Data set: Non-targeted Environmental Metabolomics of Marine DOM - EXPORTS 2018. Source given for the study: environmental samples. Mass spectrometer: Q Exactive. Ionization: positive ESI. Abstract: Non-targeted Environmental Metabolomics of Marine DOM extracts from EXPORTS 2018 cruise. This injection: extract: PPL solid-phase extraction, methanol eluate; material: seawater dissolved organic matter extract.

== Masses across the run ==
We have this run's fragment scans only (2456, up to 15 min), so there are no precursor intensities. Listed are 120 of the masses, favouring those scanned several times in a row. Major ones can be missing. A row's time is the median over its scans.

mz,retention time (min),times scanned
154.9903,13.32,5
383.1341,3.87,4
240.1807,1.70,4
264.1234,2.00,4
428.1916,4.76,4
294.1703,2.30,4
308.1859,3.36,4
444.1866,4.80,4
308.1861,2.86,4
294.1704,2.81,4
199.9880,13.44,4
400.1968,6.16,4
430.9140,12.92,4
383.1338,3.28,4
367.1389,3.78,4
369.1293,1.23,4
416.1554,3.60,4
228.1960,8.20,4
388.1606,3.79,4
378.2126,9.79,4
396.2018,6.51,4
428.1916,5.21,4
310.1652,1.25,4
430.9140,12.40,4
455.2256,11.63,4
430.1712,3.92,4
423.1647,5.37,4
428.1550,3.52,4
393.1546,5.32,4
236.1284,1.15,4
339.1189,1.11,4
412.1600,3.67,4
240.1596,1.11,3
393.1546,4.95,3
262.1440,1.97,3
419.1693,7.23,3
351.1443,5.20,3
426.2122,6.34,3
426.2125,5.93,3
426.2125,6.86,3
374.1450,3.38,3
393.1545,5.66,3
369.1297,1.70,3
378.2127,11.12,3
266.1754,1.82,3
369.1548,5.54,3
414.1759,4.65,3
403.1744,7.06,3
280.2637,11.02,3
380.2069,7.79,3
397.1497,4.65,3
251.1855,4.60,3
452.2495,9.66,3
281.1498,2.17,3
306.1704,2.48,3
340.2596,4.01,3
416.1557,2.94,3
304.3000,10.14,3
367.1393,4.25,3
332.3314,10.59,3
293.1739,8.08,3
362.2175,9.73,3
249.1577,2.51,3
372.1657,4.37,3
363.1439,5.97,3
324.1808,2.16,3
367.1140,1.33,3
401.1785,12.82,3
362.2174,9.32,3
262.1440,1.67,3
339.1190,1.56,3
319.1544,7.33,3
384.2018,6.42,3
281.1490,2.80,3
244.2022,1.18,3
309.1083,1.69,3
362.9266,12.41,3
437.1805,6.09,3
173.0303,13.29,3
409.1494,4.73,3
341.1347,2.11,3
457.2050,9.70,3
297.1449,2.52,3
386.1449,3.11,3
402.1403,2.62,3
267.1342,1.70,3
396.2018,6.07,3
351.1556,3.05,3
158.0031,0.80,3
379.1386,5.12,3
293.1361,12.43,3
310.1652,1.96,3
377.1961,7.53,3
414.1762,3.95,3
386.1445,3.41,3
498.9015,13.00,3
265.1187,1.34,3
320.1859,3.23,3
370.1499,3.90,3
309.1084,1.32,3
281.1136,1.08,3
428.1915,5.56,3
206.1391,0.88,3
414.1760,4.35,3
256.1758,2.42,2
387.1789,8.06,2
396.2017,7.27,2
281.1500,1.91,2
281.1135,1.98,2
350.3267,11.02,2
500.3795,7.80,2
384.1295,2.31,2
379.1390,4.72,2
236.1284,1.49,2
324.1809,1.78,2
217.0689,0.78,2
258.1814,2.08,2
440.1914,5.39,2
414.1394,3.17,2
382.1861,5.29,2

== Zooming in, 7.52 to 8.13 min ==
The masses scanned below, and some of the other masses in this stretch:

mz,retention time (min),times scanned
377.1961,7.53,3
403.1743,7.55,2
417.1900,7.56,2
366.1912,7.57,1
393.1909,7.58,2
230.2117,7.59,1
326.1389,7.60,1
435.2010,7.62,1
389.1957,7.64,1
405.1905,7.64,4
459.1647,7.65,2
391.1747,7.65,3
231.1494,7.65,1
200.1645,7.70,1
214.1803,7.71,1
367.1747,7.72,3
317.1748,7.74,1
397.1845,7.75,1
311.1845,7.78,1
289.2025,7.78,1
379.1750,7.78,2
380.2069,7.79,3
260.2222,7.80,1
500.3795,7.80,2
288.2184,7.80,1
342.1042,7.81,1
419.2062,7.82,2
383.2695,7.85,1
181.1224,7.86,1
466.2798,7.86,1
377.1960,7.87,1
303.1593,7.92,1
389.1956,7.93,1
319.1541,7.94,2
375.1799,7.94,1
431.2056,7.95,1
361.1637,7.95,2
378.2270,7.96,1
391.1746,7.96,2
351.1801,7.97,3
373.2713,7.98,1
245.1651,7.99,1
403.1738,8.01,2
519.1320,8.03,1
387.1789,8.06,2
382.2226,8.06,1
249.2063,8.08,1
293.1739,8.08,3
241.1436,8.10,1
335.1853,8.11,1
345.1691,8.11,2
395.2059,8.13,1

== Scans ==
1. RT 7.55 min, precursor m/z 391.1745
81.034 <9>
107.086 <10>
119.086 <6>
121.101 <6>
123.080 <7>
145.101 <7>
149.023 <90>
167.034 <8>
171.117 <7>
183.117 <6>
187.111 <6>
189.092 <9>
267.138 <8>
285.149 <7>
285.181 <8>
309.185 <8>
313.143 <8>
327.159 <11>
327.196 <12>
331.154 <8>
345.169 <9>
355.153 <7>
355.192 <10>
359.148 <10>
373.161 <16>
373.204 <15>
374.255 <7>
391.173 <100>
Ion C21H27O7+, likely [M+H]+ of C21H26O7; structure open. Confidence 0.79.
Fragment ions: 391.173 = C21H27O7+ precursor | 359.148 = C20H23O6+ loss of CH4O | 345.169 = C20H25O5+ loss of CH2O2 | 331.154 = C19H23O5+ loss of C2H4O2 | 327.159 = C20H23O4+ loss of CH2O2 + H2O | 313.143 = C19H21O4+ loss of C2H6O3 | 285.149 = C18H21O3+ loss of C3H6O4 | 267.138 = C18H19O2+ loss of C3H8O5 | 189.092 = C12H13O2+ | 187.111 = C13H15O+ | 183.117 = C14H15+ | 171.117 = C13H15+ | 167.034 = C8H7O4+ | 149.023 = C8H5O3+ | 145.101 = C11H13+ | 123.080 = C8H11O+ | 121.101 = C9H13+ | 119.086 = C9H11+ | 107.086 = C8H11+ | 81.034 = C5H5O+

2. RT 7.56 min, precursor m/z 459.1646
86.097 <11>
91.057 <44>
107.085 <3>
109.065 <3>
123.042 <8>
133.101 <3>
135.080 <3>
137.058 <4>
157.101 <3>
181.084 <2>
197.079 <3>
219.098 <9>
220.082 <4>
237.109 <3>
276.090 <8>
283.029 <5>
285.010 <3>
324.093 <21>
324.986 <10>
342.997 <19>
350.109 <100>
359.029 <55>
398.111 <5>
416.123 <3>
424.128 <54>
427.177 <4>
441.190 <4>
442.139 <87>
Precursor loses NH3 to 442.139, H2O + NH3 to 424.128. Small ions: 86.097 C5H12N+. Formula: undetermined. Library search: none.

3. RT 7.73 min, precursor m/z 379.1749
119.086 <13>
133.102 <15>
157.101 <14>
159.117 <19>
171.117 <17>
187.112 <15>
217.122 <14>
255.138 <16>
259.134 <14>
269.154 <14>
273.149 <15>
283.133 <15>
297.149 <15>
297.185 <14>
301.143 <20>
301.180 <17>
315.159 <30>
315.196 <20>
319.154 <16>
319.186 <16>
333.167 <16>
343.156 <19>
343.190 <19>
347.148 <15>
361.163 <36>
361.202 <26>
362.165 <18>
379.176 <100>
Ion C20H27O7+, likely [M+H]+ of C20H26O7; structure open. Confidence 0.92.
Fragment ions: 379.176 = C20H27O7+ precursor | 347.148 = C19H23O6+ loss of CH4O | 319.154 = C18H23O5+ loss of C2H4O2 | 315.159 = C19H23O4+ loss of CH2O2 + H2O | 301.180 = C19H25O3+ loss of CH2O4 | 301.143 = C18H21O4+ loss of C2H6O3 | 297.149 = C19H21O3+ | 283.133 = C18H19O3+ | 273.149 = C17H21O3+ loss of C3H6O4 | 269.154 = C18H21O2+ loss of C2H6O5 | 259.134 = C16H19O3+ loss of C4H8O4 | 255.138 = C17H19O2+ loss of C3H8O5 | 217.122 = C14H17O2+ loss of C6H10O5 | 187.112 = C13H15O+ loss of C7H12O6 | 171.117 = C13H15+ | 159.117 = C12H15+ | 157.101 = C12H13+ | 133.102 = C10H13+ | 119.086 = C9H11+

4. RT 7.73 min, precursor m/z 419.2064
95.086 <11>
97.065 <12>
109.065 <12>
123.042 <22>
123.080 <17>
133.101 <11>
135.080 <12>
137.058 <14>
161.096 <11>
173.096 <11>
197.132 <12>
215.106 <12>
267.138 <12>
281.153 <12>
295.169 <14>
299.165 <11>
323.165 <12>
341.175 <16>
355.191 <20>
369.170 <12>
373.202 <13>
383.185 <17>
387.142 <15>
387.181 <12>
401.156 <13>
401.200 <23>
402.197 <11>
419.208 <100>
Tentative composition C23H31O7+. Confidence 0.81.
Fragment ions: 419.208 = C23H31O7+ precursor | 387.181 = C22H27O6+ loss of CH4O | 383.185 = C23H27O5+ loss of 2 H2O | 373.202 = C22H29O5+ loss of CH2O2 | 369.170 = C22H25O5+ | 355.191 = C22H27O4+ loss of CH2O2 + H2O | 341.175 = C21H25O4+ loss of C2H6O3 | 323.165 = C21H23O3+ | 299.165 = C19H23O3+ loss of C4H8O4 | 295.169 = C20H23O2+ loss of C3H8O5 | 281.153 = C19H21O2+ loss of C4H10O5 | 267.138 = C18H19O2+ loss of C5H12O5 | 215.106 = C14H15O2+ | 197.132 = C15H17+ | 173.096 = C12H13O+ | 161.096 = C11H13O+ | 135.080 = C9H11O+ | 133.101 = C10H13+ | 123.080 = C8H11O+ | 109.065 = C7H9O+ | 97.065 = C6H9O+ | 95.086 = C7H11+

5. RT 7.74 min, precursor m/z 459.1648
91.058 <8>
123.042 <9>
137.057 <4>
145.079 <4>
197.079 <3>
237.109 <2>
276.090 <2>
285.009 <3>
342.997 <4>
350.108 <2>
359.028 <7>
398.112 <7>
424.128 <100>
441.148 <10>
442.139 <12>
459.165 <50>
Precursor loses NH3 to 442.139, H2O + NH3 to 424.128. Formula: undetermined. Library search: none.

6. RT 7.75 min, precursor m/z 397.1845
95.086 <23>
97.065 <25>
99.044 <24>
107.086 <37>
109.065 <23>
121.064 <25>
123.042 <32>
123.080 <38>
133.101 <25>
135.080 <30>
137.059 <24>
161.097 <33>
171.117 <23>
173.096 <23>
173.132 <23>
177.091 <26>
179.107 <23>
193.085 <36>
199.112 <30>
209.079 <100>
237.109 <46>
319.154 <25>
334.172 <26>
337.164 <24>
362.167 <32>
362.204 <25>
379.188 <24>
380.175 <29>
Precursor loses C2H4O2 to 337.164. Small ions: 173.132 C13H17+, 171.117 C13H15+, 135.080 C9H11O+, 133.101 C10H13+, 109.065 C7H9O+, 107.086 C8H11+, 99.044 C5H7O2+, 97.065 C6H9O+, 95.086 C7H11+. Formula: undetermined. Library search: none.

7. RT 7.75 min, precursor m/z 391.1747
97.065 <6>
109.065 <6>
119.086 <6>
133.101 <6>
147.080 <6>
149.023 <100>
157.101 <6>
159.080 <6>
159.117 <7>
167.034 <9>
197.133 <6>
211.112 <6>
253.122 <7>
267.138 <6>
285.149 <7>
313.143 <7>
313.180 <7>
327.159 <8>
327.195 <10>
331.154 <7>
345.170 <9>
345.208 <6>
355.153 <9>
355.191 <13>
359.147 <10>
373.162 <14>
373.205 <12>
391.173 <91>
Ranked ion formulas (unconfirmed): C21H27O7+, score 0.80. Top candidate: [M+H]+ of C21H26O7. Under C21H27O7+: assigned product ions: 345.170 C20H25O5+, 331.154 C19H23O5+, 327.159 C20H23O4+, 313.180 C20H25O3+, 313.143 C19H21O4+, 285.149 C18H21O3+, 267.138 C18H19O2+, 253.122 C17H17O2+, 211.112 C15H15O+, 197.133 C15H17+, 167.034 C8H7O4+, 159.117 C12H15+, 159.080 C11H11O+, 157.101 C12H13+, 149.023 C8H5O3+, 147.080 C10H11O+, 133.101 C10H13+, 119.086 C9H11+, 109.065 C7H9O+, 97.065 C6H9O+. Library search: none.

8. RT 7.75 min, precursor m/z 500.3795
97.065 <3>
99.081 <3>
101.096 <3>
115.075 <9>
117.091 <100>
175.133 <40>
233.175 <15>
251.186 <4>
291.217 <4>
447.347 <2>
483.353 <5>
Likely PPG (8), CC(O)COC(C)COC(C)COC(C)COC(C)COC(C)COC(C)COC(C)CO (C24H50O9, [M+NH4]+). Confidence 0.77. Class: Organooxygen compounds.
Possible structures for C24H50O9 [M+NH4]+ (probability): PPG (8), CC(O)COC(C)COC(C)COC(C)COC(C)COC(C)COC(C)COC(C)CO: 0.77 | OCCCOCCCOCCCOCCCOCCCOCCCOCCCOCCCO: 0.05 | CC(O)COC(C)COC(C)COC(C)COCC(C)OCC(C)OCC(C)OCC(C)O: 0.04 | something else: 0.14
Fragment ions: 483.353 = C24H51O9+ loss of NH3 | 233.175 = C12H25O4+ | 175.133 = C9H19O3+ | 117.091 = C6H13O2+ | 115.075 = C6H11O2+

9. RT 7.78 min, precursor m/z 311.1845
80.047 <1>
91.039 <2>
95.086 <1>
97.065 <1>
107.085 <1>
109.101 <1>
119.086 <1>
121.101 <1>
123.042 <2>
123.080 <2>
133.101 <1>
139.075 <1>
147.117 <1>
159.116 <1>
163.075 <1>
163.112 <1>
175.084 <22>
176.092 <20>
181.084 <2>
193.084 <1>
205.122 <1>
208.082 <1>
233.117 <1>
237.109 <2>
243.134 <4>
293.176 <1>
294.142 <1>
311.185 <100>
Tentative composition C16H24N4NaO+. Another ion of the same compound would help confirm this. Confidence 0.63.
Fragment ions: 311.185 = C16H24N4NaO+ precursor | 243.134 = C12H18N3NaO+• | 175.084 = C8H12N2NaO+ loss of C8H12N2 | 159.116 = C12H15+ loss of C4H9N4NaO | 133.101 = C10H13+ loss of C6H11N4NaO | 123.080 = C8H11O+ loss of C8H13N4Na | 121.101 = C9H13+ loss of C7H11N4NaO | 119.086 = C9H11+ loss of C7H13N4NaO | 109.101 = C8H13+ | 107.085 = C8H11+ | 97.065 = C6H9O+ | 95.086 = C7H11+ | 80.047 = C3H7NNa+

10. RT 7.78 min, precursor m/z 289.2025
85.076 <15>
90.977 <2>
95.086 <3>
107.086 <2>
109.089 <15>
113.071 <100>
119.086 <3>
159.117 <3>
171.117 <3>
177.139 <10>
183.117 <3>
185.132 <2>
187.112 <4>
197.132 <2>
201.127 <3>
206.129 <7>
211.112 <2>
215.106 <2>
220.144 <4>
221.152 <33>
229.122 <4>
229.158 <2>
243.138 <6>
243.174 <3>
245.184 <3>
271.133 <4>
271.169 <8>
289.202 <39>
Tentative composition C16H25N4O+. Another ion of the same compound would help confirm this. Confidence 0.53.
Fragment ions: 289.202 = C16H25N4O+ precursor | 221.152 = C12H19N3O+• | 206.129 = C11H16N3O+ loss of C5H9N | 177.139 = C11H17N2+ loss of C5H8N2O | 113.071 = C5H9N2O+ loss of C11H16N2 | 85.076 = C4H9N2+

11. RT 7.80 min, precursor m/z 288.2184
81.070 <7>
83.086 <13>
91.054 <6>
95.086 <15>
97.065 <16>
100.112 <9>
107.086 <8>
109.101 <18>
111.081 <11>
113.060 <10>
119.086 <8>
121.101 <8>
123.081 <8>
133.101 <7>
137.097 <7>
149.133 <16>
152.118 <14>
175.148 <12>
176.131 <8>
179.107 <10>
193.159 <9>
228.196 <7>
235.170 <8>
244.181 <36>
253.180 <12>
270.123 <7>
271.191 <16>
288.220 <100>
Tentative composition C16H26N5+. Another ion of the same compound would help confirm this. Confidence 0.68.
Fragment ions: 288.220 = C16H26N5+ precursor | 244.181 = C15H22N3+ loss of CH4N2 | 176.131 = C11H16N2+• | 175.148 = C13H19+ loss of C3H7N5 | 152.118 = C8H14N3+ loss of C8H12N2 | 149.133 = C11H17+ loss of C5H9N5 | 133.101 = C10H13+ loss of C6H13N5 | 121.101 = C9H13+ loss of C7H13N5 | 119.086 = C9H11+ loss of C7H15N5 | 109.101 = C8H13+ loss of C8H13N5 | 107.086 = C8H11+ loss of C8H15N5 | 100.112 = C6H14N+ loss of C10H12N4 | 95.086 = C7H11+ loss of C9H15N5 | 91.054 = C7H7+ loss of C9H19N5 | 83.086 = C6H11+ | 81.070 = C6H9+

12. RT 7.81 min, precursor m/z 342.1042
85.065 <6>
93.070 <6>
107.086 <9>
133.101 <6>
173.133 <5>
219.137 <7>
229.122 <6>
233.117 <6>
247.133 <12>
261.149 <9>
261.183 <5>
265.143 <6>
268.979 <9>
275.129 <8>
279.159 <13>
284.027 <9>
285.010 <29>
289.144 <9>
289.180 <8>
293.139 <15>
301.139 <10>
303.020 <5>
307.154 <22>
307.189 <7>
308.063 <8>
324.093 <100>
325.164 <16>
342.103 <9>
Reads as metal adduct ion. Confidence 0.51.

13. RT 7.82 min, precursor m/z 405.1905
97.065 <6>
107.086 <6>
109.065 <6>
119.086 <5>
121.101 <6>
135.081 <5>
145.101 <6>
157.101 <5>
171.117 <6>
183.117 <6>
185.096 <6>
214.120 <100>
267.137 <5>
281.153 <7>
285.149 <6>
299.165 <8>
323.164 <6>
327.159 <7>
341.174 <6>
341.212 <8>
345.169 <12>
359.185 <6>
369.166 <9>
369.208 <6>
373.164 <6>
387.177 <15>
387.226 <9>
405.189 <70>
Tentative composition C22H29O7+. Confidence 0.72.
Fragment ions: 405.189 = C22H29O7+ precursor | 373.164 = C21H25O6+ loss of CH4O | 359.185 = C21H27O5+ loss of CH2O2 | 345.169 = C20H25O5+ loss of C2H4O2 | 327.159 = C20H23O4+ loss of C2H6O3 | 323.164 = C21H23O3+ | 285.149 = C18H21O3+ loss of C4H8O4 | 281.153 = C19H21O2+ loss of C3H8O5 | 267.137 = C18H19O2+ loss of C4H10O5 | 185.096 = C13H13O+ | 183.117 = C14H15+ | 171.117 = C13H15+ | 157.101 = C12H13+ | 145.101 = C11H13+ | 135.081 = C9H11O+ | 121.101 = C9H13+ | 119.086 = C9H11+ | 109.065 = C7H9O+ | 107.086 = C8H11+ | 97.065 = C6H9O+

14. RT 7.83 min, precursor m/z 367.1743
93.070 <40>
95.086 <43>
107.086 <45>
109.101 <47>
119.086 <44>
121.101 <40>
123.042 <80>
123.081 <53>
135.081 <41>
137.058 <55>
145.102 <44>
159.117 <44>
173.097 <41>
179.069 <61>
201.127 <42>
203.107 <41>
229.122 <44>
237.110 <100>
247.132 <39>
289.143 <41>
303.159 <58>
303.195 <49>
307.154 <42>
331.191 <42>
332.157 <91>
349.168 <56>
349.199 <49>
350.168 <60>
Tentative composition C17H28NaO7+. This scan alone may not settle the call. Confidence 0.71.
Fragment ions: 307.154 = C17H23O5+ | 289.143 = C17H21O4+ | 247.132 = C15H19O3+ | 237.110 = C11H18NaO4+ loss of C6H10O3 | 229.122 = C15H17O2+ | 201.127 = C14H17O+ | 179.069 = C8H12NaO3+ loss of C9H16O4 | 173.097 = C12H13O+ | 159.117 = C12H15+ | 145.102 = C11H13+ | 137.058 = C6H10NaO2+ | 135.081 = C9H11O+ | 123.081 = C8H11O+ | 123.042 = C5H8NaO2+ | 121.101 = C9H13+ | 119.086 = C9H11+ | 109.101 = C8H13+ | 107.086 = C8H11+ | 95.086 = C7H11+ | 93.070 = C7H9+

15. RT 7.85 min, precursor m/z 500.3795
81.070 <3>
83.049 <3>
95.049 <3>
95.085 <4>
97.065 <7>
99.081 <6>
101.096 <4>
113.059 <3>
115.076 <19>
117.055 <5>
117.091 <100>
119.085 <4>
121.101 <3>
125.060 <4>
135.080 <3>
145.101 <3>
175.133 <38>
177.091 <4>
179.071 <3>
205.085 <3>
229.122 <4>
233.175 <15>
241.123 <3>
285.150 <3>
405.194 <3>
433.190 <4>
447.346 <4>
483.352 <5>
Likely PPG (8), CC(O)COC(C)COC(C)COC(C)COC(C)COC(C)COC(C)COC(C)CO (C24H50O9, [M+NH4]+). Confidence 0.73. Class: Organooxygen compounds.
Possible structures for C24H50O9 [M+NH4]+ (probability): PPG (8), CC(O)COC(C)COC(C)COC(C)COC(C)COC(C)COC(C)COC(C)CO: 0.73 | OCCCOCCCOCCCOCCCOCCCOCCCOCCCOCCCO: 0.05 | CC(O)COC(C)COC(C)COC(C)COCC(C)OCC(C)OCC(C)OCC(C)O: 0.04 | something else: 0.18
Fragment ions: 483.352 = C24H51O9+ loss of NH3 | 233.175 = C12H25O4+ | 175.133 = C9H19O3+ | 117.091 = C6H13O2+ | 117.055 = C5H9O3+ | 115.076 = C6H11O2+ | 99.081 = C6H11O+ | 97.065 = C6H9O+ | 95.085 = C7H11+

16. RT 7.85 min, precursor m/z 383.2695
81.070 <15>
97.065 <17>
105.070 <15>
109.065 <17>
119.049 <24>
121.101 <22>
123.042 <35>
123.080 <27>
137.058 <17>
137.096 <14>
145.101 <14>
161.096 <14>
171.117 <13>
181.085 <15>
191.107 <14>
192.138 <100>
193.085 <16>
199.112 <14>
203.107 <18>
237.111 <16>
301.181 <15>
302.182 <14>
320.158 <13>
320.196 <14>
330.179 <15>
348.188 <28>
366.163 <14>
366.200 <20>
The ion is C24H35N2O2+. This scan alone may not settle the call. Confidence 0.97.
Fragment ions: 203.107 = C13H15O2+ loss of C11H20N2 | 199.112 = C14H15O+ loss of C10H20N2O | 192.138 = C12H18NO+ loss of C12H17NO | 191.107 = C12H15O2+ loss of C12H20N2 | 171.117 = C13H15+ | 161.096 = C11H13O+ | 145.101 = C11H13+ | 137.096 = C9H13O+ | 123.080 = C8H11O+ | 121.101 = C9H13+ | 119.049 = C8H7O+ | 109.065 = C7H9O+ | 105.070 = C8H9+ | 97.065 = C6H9O+ | 81.070 = C6H9+

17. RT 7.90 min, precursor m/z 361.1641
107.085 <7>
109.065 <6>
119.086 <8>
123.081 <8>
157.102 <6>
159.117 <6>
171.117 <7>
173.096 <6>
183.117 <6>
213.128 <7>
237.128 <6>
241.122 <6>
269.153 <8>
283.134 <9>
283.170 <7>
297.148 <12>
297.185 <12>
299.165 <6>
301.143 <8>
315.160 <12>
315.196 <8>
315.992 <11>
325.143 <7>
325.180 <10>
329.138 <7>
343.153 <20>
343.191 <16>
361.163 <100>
Precursor loses H2O to 343.153, CH2O2 to 315.160, C2H4O2 to 301.143, CH2O2 + H2O to 297.148. Small ions: 173.096 C12H13O+, 171.117 C13H15+, 159.117 C12H15+, 157.102 C12H13+, 123.081 C8H11O+, 119.086 C9H11+, 109.065 C7H9O+, 107.085 C8H11+. Formula: undetermined. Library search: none.

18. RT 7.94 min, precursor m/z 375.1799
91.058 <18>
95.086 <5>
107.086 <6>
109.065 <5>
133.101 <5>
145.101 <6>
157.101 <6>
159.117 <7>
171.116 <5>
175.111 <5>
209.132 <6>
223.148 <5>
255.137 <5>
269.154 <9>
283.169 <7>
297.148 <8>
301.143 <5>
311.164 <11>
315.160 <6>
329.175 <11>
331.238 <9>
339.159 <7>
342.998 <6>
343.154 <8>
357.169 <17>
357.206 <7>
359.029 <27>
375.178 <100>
Tentative composition C21H27O6+. Confidence 0.52.
Fragment ions: 375.178 = C21H27O6+ precursor | 357.169 = C21H25O5+ loss of H2O | 343.154 = C20H23O5+ loss of CH4O | 339.159 = C21H23O4+ loss of 2 H2O | 329.175 = C20H25O4+ loss of CH2O2 | 315.160 = C19H23O4+ loss of C2H4O2 | 311.164 = C20H23O3+ loss of CH2O2 + H2O | 301.143 = C18H21O4+ loss of C3H6O2 | 297.148 = C19H21O3+ loss of C2H6O3 | 283.169 = C19H23O2+ loss of C2H4O4 | 269.154 = C18H21O2+ loss of C3H6O4 | 255.137 = C17H19O2+ loss of C4H8O4 | 223.148 = C17H19+ loss of C4H8O6 | 209.132 = C16H17+ loss of C5H10O6 | 175.111 = C12H15O+ | 171.116 = C13H15+ | 159.117 = C12H15+ | 157.101 = C12H13+ | 145.101 = C11H13+ | 133.101 = C10H13+ | 109.065 = C7H9O+ | 107.086 = C8H11+ | 95.086 = C7H11+

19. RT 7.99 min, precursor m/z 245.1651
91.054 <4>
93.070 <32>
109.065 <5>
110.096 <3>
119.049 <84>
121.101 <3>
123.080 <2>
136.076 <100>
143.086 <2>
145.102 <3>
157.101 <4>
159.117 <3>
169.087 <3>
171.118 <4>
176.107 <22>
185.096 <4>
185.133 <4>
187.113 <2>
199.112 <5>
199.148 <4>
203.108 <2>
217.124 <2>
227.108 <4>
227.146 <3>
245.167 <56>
Ranked ion formulas (unconfirmed): C15H21N2O+, score 0.73. Under C15H21N2O+: assigned ions: 199.112 C14H15O+, 176.107 C11H14NO+, 136.076 C8H10NO+, 119.049 C8H7O+, 109.065 C7H9O+, 93.070 C7H9+, 91.054 C7H7+. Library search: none.

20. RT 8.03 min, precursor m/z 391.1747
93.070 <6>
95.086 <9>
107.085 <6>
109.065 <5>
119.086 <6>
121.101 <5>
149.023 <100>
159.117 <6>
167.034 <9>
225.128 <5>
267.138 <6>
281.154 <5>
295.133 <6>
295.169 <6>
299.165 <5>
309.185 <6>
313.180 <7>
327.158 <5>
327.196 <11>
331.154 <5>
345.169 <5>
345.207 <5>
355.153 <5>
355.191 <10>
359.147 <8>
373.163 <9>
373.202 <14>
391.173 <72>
Ranked ion formulas (unconfirmed): C21H27O7+, score 0.79. Top candidate: [M+H]+ of C21H26O7. Under C21H27O7+: fragments: 331.154 C19H23O5+, 313.180 C20H25O3+, 299.165 C19H23O3+, 295.169 C20H23O2+, 295.133 C19H19O3+, 281.154 C19H21O2+, 267.138 C18H19O2+, 225.128 C16H17O+, 167.034 C8H7O4+, 159.117 C12H15+, 149.023 C8H5O3+, 121.101 C9H13+, 119.086 C9H11+, 109.065 C7H9O+, 107.085 C8H11+, 95.086 C7H11+, 93.070 C7H9+. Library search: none.

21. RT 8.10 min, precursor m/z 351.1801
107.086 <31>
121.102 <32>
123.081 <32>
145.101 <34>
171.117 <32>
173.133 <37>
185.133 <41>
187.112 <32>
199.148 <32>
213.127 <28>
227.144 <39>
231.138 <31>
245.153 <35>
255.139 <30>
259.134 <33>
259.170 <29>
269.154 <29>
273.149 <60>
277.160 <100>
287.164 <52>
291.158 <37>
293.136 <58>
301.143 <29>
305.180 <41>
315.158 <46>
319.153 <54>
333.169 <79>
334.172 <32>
Ion C19H27O6+, likely [M+H]+ of C19H26O6; structure open. Confidence 0.94.
Fragment ions: 333.169 = C19H25O5+ loss of H2O | 319.153 = C18H23O5+ loss of CH4O | 315.158 = C19H23O4+ loss of 2 H2O | 301.143 = C18H21O4+ | 287.164 = C18H23O3+ loss of CH2O2 + H2O | 273.149 = C17H21O3+ loss of C2H6O3 | 269.154 = C18H21O2+ | 259.170 = C17H23O2+ loss of C2H4O4 | 259.134 = C16H19O3+ loss of C3H8O3 | 245.153 = C16H21O2+ loss of C3H6O4 | 231.138 = C15H19O2+ loss of C4H8O4 | 213.127 = C15H17O+ loss of C4H10O5 | 199.148 = C15H19+ loss of C4H8O6 | 187.112 = C13H15O+ loss of C6H12O5 | 185.133 = C14H17+ loss of C5H10O6 | 173.133 = C13H17+ loss of C6H10O6 | 171.117 = C13H15+ loss of C6H12O6 | 145.101 = C11H13+ | 123.081 = C8H11O+ | 121.102 = C9H13+ | 107.086 = C8H11+

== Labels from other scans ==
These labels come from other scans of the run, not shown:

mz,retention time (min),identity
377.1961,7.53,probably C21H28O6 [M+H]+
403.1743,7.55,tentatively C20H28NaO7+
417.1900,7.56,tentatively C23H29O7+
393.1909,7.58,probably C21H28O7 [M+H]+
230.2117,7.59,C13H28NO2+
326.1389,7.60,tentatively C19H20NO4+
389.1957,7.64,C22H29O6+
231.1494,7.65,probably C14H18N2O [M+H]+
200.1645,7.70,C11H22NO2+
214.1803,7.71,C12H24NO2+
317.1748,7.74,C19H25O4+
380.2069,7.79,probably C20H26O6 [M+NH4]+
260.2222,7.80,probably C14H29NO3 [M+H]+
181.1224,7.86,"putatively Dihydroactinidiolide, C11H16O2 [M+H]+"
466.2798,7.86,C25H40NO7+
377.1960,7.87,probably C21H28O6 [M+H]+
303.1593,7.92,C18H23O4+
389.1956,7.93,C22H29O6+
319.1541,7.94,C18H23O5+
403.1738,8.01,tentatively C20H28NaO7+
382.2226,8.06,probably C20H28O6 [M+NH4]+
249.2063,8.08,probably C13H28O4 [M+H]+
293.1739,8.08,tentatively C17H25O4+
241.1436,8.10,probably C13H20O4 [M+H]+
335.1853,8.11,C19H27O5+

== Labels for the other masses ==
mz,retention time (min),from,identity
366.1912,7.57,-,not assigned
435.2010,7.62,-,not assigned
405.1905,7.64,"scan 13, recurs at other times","tentatively C22H29O7+ (perhaps background, or a peak's tail)"
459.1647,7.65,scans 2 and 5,not assigned
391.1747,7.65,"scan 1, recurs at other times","probably C21H26O7 [M+H]+ (perhaps background, or a peak's tail)"
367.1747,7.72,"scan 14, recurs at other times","tentatively C17H28NaO7+ (perhaps background, or a peak's tail)"
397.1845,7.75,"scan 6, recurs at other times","not assigned (perhaps background, or a peak's tail)"
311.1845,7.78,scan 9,tentatively C16H24N4NaO+
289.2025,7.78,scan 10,tentatively C16H25N4O+
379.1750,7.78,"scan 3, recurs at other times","probably C20H26O7 [M+H]+ (perhaps background, or a peak's tail)"
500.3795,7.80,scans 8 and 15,"likely PPG (8), C24H50O9 [M+NH4]+, usually a lab contaminant"
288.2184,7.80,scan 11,tentatively C16H26N5+
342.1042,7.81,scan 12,probably a metal adduct ion
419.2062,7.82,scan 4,tentatively C23H31O7+
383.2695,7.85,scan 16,probably C24H35N2O2+
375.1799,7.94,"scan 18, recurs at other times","tentatively C21H27O6+ (perhaps background, or a peak's tail)"
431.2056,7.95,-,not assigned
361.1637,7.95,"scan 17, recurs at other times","not assigned (perhaps background, or a peak's tail)"
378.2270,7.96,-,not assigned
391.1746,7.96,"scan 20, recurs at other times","not assigned (perhaps background, or a peak's tail)"
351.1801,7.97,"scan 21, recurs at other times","probably C19H26O6 [M+H]+ (perhaps background, or a peak's tail)"
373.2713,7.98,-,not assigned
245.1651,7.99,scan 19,not assigned
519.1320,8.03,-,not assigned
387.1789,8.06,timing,probably [M+Na]+ of the molecule that gives 382.2226 (C20H28O6)
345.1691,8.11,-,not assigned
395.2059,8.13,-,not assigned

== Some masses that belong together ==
- At 8.06 min, 2 masses probably come from one molecule, C20H28O6: 382.2226 [M+NH4]+ and 387.1789 [M+Na]+.